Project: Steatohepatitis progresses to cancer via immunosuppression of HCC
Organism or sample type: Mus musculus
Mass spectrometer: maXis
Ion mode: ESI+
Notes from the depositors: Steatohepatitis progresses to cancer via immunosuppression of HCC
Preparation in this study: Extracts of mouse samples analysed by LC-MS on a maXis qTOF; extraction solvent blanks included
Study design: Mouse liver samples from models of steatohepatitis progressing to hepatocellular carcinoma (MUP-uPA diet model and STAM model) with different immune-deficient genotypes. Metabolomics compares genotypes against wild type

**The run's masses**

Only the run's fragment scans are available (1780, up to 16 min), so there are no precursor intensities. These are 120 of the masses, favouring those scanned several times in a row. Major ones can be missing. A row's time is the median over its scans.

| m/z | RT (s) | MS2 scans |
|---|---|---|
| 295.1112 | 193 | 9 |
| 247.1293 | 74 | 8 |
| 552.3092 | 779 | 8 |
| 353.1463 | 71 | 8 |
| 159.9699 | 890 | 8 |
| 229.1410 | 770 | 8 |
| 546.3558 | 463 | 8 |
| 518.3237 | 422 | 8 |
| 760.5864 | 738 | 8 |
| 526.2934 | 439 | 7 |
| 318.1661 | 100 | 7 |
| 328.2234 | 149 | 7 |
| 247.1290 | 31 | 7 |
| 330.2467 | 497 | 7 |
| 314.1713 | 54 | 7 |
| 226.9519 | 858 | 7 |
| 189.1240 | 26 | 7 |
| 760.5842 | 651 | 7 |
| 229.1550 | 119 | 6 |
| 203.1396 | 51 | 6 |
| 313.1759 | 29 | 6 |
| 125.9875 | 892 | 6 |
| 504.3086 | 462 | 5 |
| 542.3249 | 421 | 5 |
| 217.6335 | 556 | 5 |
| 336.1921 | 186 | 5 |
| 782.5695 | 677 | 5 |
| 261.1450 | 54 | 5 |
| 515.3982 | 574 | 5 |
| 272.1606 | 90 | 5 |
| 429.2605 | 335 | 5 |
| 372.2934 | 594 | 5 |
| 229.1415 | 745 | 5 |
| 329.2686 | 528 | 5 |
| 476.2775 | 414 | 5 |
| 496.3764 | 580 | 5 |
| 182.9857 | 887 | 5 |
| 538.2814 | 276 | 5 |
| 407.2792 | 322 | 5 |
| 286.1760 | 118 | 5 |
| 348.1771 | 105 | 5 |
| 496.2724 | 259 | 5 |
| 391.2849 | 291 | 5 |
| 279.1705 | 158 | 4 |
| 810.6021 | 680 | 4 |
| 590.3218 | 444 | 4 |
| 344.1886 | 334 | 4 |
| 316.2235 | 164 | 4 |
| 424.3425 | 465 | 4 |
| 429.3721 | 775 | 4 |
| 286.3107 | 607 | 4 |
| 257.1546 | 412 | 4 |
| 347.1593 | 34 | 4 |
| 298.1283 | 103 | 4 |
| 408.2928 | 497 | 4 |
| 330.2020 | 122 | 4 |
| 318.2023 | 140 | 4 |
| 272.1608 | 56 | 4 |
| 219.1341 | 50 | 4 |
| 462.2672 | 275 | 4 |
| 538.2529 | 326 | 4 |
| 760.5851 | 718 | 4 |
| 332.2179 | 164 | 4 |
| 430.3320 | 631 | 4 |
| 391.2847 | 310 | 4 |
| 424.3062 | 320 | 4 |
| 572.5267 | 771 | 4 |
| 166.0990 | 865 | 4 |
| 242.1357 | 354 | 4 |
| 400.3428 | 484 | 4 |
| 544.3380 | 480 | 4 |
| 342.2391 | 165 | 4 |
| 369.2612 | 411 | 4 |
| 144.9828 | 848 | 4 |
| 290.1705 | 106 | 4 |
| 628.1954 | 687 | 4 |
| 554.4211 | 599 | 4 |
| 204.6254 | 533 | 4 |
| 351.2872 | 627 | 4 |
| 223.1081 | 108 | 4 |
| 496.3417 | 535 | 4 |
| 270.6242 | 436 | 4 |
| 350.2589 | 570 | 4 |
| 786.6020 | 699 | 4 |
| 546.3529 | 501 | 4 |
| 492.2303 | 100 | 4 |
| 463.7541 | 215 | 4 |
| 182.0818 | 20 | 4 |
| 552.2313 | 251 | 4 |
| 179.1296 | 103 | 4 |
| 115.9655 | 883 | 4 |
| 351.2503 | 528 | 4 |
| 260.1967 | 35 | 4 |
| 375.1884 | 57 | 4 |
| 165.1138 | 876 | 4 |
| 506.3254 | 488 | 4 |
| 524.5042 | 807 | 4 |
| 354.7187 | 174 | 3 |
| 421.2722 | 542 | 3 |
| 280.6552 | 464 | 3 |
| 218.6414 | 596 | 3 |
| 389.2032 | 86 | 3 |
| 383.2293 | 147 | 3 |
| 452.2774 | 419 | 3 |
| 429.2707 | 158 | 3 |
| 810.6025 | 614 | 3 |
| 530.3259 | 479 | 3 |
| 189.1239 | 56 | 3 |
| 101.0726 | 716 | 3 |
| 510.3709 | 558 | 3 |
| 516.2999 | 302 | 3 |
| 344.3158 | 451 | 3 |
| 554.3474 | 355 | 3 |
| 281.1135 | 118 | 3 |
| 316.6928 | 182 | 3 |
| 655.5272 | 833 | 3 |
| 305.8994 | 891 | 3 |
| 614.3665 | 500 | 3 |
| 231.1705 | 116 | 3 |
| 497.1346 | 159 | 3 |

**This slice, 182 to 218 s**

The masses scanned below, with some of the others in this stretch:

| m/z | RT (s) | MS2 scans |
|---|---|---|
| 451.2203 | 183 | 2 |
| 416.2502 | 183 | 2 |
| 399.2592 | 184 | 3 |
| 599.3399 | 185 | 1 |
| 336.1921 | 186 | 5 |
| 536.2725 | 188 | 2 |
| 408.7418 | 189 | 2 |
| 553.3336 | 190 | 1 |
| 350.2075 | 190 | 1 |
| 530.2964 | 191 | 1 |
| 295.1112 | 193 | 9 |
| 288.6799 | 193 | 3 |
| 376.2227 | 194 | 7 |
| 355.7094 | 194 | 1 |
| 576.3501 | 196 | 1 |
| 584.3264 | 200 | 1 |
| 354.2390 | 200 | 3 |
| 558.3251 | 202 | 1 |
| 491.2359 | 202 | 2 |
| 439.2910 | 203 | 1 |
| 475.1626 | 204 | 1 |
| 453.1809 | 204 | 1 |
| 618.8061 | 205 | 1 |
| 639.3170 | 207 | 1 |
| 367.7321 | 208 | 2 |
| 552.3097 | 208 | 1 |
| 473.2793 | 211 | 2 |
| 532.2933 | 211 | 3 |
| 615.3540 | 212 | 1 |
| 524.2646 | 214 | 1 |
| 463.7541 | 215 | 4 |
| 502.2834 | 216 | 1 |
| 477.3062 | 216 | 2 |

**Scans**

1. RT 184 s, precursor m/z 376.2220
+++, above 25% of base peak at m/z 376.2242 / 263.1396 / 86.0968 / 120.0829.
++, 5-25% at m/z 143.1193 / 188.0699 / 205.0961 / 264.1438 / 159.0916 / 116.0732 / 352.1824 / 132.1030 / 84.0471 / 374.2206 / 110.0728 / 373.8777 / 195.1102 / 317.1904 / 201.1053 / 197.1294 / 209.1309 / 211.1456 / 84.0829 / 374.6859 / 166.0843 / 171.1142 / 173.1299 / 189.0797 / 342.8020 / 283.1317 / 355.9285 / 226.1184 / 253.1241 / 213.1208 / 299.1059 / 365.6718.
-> Likely formula C20H29N3O4 ([M+H]+, ion C20H30N3O4+). A better scan would help confirm this.
Possible structures for C20H29N3O4 [M+H]+ (probability):
  Leu-Phe-Pro, CC(C)CC(N)C(=O)NC(Cc1ccccc1)C(=O)N1CCCC1C(=O)O, p=15%
  Leu-Pro-Phe, CC(C)CC(N)C(=O)N1CCCC1C(=O)NC(Cc1ccccc1)C(=O)O, p=10%
  Ile-Phe-Pro, CCC(C)C(N)C(=O)NC(Cc1ccccc1)C(=O)N1CCCC1C(=O)O, p=8%
  CC(C)CC(N)C(=O)N1CCC(C(=O)NC(C(=O)O)c2ccccc2)CC1, p=4%
  Ile-Pro-Phe, CCC(C)C(N)C(=O)N1CCCC1C(=O)NC(Cc1ccccc1)C(=O)O, p=3%
  none of these, p=60%
Fragment ions:
  376.2242: C20H30N3O4+ precursor
  263.1396: C14H19N2O3+
  253.1241: C17H17O2+
  226.1184: C10H16N3O3+
  211.1456: C11H19N2O2+
  197.1294: C10H17N2O2+
  173.1299: C8H17N2O2+
  171.1142: C8H15N2O2+
  159.0916: C10H11N2+
  143.1193: C7H15N2O+
  132.1030: C6H14NO2+
  86.0968: C5H12N+

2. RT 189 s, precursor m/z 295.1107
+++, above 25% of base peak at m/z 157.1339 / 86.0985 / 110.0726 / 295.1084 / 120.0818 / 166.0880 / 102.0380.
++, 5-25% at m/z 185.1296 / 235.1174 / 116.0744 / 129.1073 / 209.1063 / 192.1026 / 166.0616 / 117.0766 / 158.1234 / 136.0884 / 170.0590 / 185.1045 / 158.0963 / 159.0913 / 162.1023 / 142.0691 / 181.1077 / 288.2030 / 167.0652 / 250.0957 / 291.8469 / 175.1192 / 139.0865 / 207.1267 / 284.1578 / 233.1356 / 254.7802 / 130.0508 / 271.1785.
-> By mass alone: 158.0963 C11H12N+, 157.1339 C8H17N2O+, 130.0508 C5H8NO3+, 120.0818 C8H10N+. Commonly read as 120.0818 (phenylalanine immonium), though other structures fit.

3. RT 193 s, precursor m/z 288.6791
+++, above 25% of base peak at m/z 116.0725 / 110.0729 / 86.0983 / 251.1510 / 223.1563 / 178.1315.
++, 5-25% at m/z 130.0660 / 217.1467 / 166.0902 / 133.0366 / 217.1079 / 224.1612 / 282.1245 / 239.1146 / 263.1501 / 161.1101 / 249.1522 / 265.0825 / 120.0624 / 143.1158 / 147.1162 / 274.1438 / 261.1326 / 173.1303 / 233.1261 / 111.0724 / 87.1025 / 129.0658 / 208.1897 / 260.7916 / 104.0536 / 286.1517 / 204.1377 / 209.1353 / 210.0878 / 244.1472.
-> Unknown.

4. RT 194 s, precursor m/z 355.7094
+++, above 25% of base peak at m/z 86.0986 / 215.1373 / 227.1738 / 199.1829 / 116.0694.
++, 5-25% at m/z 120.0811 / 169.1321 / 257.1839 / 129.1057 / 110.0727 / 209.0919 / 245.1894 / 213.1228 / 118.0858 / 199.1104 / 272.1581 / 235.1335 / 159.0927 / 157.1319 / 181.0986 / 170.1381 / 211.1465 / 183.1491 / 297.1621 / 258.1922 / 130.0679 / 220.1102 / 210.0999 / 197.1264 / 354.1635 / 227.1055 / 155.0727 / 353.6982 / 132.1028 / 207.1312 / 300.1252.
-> By mass alone: 132.1028 C6H14NO2+, 120.0811 C8H10N+. Commonly read as 120.0811 (phenylalanine immonium), though other structures fit.

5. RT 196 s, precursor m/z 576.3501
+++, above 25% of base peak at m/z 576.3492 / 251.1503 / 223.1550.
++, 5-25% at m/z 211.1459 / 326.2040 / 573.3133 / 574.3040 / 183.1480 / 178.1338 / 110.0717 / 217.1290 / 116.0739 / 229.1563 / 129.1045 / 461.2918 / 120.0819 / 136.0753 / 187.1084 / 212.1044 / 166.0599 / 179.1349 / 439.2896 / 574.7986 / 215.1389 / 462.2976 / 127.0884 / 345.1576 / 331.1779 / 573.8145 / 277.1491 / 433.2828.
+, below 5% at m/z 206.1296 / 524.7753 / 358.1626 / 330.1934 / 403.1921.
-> Likely formula C28H45N7O6 ([M+H]+, ion C28H46N7O6+). A better scan would help confirm this.
Fragment ions:
  576.3492: C28H46N7O6+ precursor
  439.2896: C20H37N7O4+•
  433.2828: C23H37N4O4+
  358.1626: C16H20N7O3+
  345.1576: C17H21N4O4+
  331.1779: C17H23N4O3+
  326.2040: C11H28N5O6+
  229.1563: C11H21N2O3+
  223.1550: C10H23O5+
  215.1389: C10H19N2O3+
  212.1044: C9H14N3O3+
  206.1296: C11H16N3O+
  187.1084: C8H15N2O3+
  178.1338: C10H16N3+
  136.0753: C8H10NO+
  120.0819: C8H10N+
  110.0717: C5H8N3+

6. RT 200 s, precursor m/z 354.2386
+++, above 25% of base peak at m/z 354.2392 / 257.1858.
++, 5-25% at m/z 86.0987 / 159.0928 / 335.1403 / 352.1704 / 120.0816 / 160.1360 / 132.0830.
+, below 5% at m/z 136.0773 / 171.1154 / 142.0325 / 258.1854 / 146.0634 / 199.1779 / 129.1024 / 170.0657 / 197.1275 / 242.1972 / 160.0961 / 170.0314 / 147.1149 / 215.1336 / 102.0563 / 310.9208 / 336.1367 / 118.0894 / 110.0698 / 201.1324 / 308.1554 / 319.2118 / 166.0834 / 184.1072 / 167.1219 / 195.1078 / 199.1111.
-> Tentative composition C18H32N3O4+.

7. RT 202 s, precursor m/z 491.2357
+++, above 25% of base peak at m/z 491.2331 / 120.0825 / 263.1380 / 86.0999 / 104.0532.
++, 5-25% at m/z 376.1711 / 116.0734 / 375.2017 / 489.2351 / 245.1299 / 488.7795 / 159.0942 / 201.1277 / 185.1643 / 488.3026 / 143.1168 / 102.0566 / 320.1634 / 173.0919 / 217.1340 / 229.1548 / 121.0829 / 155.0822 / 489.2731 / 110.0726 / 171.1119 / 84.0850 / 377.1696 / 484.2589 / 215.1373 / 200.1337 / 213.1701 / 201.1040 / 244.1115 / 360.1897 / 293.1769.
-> By mass alone: 173.0919 C7H13N2O3+, 155.0822 C7H11N2O2+.

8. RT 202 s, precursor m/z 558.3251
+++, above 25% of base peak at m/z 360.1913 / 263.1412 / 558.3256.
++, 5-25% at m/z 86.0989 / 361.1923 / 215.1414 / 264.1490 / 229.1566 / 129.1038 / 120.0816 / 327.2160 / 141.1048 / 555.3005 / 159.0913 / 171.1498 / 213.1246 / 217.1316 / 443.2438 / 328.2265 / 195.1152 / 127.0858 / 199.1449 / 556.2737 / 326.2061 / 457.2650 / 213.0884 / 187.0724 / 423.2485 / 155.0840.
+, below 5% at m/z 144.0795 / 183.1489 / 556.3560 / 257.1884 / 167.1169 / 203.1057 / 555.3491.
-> By mass alone: 171.1498 C9H19N2O+, 120.0816 C8H10N+.

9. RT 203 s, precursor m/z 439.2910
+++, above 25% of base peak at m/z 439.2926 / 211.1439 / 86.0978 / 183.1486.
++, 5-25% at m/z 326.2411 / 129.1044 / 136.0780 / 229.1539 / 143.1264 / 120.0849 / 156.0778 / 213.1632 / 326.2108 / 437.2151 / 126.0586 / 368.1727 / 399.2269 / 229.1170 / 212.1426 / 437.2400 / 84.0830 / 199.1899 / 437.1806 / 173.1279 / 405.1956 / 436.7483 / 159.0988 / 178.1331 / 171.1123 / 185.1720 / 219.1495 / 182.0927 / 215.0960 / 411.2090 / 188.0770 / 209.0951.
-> The ion is C22H39N4O5+. A better scan would help confirm this.

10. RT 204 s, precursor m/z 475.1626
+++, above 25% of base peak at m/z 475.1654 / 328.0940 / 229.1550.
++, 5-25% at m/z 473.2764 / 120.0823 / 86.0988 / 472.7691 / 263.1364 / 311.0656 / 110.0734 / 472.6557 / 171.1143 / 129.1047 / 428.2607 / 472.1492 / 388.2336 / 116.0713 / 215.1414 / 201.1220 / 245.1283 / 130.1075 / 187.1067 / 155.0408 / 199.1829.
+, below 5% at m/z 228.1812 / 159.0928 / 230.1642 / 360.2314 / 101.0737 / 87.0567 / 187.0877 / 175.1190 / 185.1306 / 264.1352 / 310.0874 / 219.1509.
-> Likely formula C20H28N4O6S ([M+Na]+, ion C20H28N4NaO6S+). Another ion of the same compound would help confirm this.
Fragment ions:
  475.1654: C20H28N4NaO6S+ precursor
  311.0656: C14H12N2NaO5+
  264.1352: C13H18N3O3+
  245.1283: C14H17N2O2+
  230.1642: C12H21N3Na+
  229.1550: C11H21N2O3+
  219.1509: C13H19N2O+
  215.1414: C13H20NaO+
  201.1220: C7H18N2NaO3+
  187.1067: C6H16N2NaO3+
  175.1190: C6H15N4O2+
  159.0928: C10H11N2+
  116.0713: C5H10NO2+

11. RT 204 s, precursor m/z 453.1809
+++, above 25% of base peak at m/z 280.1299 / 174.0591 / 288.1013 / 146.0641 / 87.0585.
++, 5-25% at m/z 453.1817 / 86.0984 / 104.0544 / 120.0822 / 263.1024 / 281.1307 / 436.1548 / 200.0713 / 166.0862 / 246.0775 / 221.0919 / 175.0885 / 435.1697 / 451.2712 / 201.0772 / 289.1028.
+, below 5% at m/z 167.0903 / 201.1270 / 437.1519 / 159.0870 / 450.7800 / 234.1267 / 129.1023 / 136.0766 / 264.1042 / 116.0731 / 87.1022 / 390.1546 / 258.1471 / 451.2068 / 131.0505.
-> Comes out with scan 10, and together they fit one molecule, C20H28N4O6S, as [M+Na]+ there and [M+H]+ here. So this ion is probably C20H29N4O6S+.
Possible structures for C20H28N4O6S [M+H]+ (probability):
  CSCCC(NC(C)=O)C(=O)NC(CC(N)=O)C(=O)NC(Cc1ccccc1)C(=O)O (in silico), p=22%
  none of these, p=78%
Fragment ions:
  453.1817: C20H29N4O6S+ precursor
  437.1519: C19H25N4O6S+ (loss of CH4)
  436.1548: C20H26N3O6S+ (loss of NH3)
  435.1697: C20H27N4O5S+ (loss of H2O)
  288.1013: C11H18N3O4S+
  280.1299: C13H18N3O4+
  263.1024: C13H15N2O4+
  234.1267: C9H20N3O2S+
  221.0919: C11H13N2O3+
  174.0591: C7H12NO2S+
  166.0862: C9H12NO2+
  146.0641: C6H12NOS+
  129.1023: C6H13N2O+

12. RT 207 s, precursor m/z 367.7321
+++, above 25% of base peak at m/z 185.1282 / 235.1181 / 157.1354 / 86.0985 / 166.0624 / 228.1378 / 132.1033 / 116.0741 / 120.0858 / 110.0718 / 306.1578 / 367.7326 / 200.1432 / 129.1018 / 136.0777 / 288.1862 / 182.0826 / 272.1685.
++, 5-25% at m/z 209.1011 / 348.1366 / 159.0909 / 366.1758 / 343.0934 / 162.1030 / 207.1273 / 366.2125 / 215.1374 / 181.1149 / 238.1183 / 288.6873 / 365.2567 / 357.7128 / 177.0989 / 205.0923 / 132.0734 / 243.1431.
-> By mass alone: 162.1030 C9H12N3+, 110.0718 C5H8N3+. Commonly read as 110.0718 (histidine immonium), though other structures fit.

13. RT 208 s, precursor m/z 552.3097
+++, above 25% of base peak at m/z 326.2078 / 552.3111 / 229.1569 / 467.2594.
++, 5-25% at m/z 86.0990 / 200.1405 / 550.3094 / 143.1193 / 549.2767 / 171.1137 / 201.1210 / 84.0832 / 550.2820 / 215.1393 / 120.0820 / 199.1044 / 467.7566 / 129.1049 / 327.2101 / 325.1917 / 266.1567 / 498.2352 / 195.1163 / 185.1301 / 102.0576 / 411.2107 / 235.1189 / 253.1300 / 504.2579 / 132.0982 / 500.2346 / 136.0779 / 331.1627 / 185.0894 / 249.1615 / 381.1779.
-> By mass alone: 171.1137 C8H15N2O2+, 120.0820 C8H10N+.

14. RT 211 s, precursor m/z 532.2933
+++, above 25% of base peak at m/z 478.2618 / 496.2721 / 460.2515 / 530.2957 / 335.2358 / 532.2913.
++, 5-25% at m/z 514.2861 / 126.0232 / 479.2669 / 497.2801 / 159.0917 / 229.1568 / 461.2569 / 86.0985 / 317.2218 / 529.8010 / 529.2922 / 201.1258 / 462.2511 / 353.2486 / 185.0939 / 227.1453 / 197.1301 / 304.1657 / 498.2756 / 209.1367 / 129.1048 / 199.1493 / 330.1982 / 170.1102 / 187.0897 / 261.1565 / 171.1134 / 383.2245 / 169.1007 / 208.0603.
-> Likely formula C26H45NO8S ([M+H]+, ion C26H46NO8S+). Likely class: Steroids and steroid derivatives.
Fragment ions:
  532.2913: C26H46NO8S+ precursor
  514.2861: C26H44NO7S+ (loss of H2O)
  497.2801: C26H43NO6S+•
  496.2721: C26H42NO6S+ (loss of 2 H2O)
  460.2515: C26H38NO4S+
  353.2486: C24H33O2+
  209.1367: C13H21S+
  208.0603: C10H10NO4+
  199.1493: C15H19+
  126.0232: C2H8NO3S+

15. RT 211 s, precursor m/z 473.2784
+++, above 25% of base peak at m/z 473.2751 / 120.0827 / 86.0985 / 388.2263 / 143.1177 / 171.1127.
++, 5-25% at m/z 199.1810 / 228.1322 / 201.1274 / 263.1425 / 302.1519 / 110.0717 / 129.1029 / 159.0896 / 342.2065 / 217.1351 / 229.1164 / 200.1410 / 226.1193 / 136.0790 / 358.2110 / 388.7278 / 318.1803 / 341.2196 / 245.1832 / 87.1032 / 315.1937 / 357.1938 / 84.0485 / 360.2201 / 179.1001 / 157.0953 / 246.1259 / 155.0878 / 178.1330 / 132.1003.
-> By mass alone: 129.1029 C6H13N2O+, 110.0717 C5H8N3+. Commonly read as 110.0717 (histidine immonium), though other structures fit.

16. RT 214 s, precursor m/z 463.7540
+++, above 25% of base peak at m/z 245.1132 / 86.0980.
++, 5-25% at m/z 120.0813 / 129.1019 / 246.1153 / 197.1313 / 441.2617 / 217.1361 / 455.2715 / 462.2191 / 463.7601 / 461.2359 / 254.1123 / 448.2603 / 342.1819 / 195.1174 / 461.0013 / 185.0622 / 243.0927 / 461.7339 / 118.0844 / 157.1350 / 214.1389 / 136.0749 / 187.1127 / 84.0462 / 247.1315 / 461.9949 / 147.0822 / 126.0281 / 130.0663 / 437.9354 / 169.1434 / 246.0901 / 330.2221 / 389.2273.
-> By mass alone: 130.0663 C9H8N+, 120.0813 C8H10N+. Commonly read as 120.0813 (phenylalanine immonium), though other structures fit.

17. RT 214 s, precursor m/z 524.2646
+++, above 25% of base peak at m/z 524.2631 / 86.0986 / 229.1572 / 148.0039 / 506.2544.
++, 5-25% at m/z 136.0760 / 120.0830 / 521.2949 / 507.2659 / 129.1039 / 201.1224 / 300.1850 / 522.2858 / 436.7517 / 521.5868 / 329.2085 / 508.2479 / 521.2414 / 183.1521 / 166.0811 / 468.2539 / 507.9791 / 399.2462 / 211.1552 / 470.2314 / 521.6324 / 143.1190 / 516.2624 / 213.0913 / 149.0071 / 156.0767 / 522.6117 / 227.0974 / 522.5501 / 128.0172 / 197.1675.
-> Neutral losses: H2O to 506.2544. By mass alone: 156.0767 C6H10N3O2+, 143.1190 C7H15N2O+, 136.0760 C8H10NO+. Commonly read as 136.0760 (tyrosine immonium), though other structures fit.

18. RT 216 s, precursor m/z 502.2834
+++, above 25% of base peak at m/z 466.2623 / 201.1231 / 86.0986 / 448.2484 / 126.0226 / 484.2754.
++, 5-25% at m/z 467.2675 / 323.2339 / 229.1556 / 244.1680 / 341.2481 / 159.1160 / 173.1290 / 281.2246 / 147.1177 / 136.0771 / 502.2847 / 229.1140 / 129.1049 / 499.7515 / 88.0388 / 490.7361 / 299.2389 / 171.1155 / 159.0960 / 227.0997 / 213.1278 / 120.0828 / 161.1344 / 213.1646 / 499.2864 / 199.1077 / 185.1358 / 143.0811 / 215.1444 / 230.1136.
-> The ion is C25H44NO7S+. A better scan would help confirm this.
Possible structures for C25H43NO7S [M+H]+ (probability):
  CC(CC(=O)NCCS(=O)(=O)O)C1CCC2C3C(O)CC4CC(O)CCC4(C)C3CC(O)C12C, p=11%
  CC12CCC(O)CC1CC(O)C1C2CC(O)C2(C)C(CCCC(=O)NCCS(=O)(=O)O)CCC12, p=4%
  none of these, p=85%
Fragment ions:
  502.2847: C25H44NO7S+ precursor
  484.2754: C25H42NO6S+ (loss of H2O)
  466.2623: C25H40NO5S+ (loss of 2 H2O)
  341.2481: C23H33O2+
  299.2389: C21H31O+
  215.1444: C15H19O+
  213.1646: C16H21+
  213.1278: C15H17O+
  185.1358: C11H21S+
  147.1177: C11H15+
  136.0771: C8H10NO+
  126.0226: C2H8NO3S+
  88.0388: C3H6NO2+

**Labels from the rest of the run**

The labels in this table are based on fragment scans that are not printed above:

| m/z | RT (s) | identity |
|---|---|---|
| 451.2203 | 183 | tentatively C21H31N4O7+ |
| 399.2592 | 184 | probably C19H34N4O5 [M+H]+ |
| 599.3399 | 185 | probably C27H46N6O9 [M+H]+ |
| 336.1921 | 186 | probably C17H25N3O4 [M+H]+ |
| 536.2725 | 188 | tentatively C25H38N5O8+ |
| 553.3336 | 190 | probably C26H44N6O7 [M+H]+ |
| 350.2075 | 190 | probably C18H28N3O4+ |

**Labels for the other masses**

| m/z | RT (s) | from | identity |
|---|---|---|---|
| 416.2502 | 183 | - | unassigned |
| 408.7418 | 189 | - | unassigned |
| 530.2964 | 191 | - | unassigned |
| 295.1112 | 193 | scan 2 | unassigned |
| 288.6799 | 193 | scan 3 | unassigned |
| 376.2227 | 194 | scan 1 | probably C20H29N3O4 [M+H]+ |
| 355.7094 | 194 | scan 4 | unassigned |
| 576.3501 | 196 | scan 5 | probably C28H45N7O6 [M+H]+ |
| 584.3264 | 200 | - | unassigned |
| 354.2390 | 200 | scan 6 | tentatively C18H32N3O4+ |
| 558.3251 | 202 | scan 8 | unassigned |
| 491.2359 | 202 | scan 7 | unassigned |
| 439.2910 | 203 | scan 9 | probably C22H39N4O5+ |
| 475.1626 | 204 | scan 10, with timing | probably [M+Na]+ of the molecule that gives 453.1809 (C20H28N4O6S) |
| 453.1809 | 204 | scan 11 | probably C20H28N4O6S [M+H]+ |
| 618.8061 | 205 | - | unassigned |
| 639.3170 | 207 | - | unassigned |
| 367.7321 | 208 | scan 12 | unassigned |
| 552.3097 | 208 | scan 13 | unassigned |
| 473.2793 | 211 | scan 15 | unassigned |
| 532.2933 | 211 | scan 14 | probably C26H45NO8S [M+H]+ |
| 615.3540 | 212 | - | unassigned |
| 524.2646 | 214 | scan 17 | unassigned |
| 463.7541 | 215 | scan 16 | unassigned |
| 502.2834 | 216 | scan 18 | probably C25H44NO7S+ |
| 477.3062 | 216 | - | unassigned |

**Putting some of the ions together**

- At 204 s, 2 masses probably come from one molecule, C20H28N4O6S: 453.1809 [M+H]+ and 475.1626 [M+Na]+.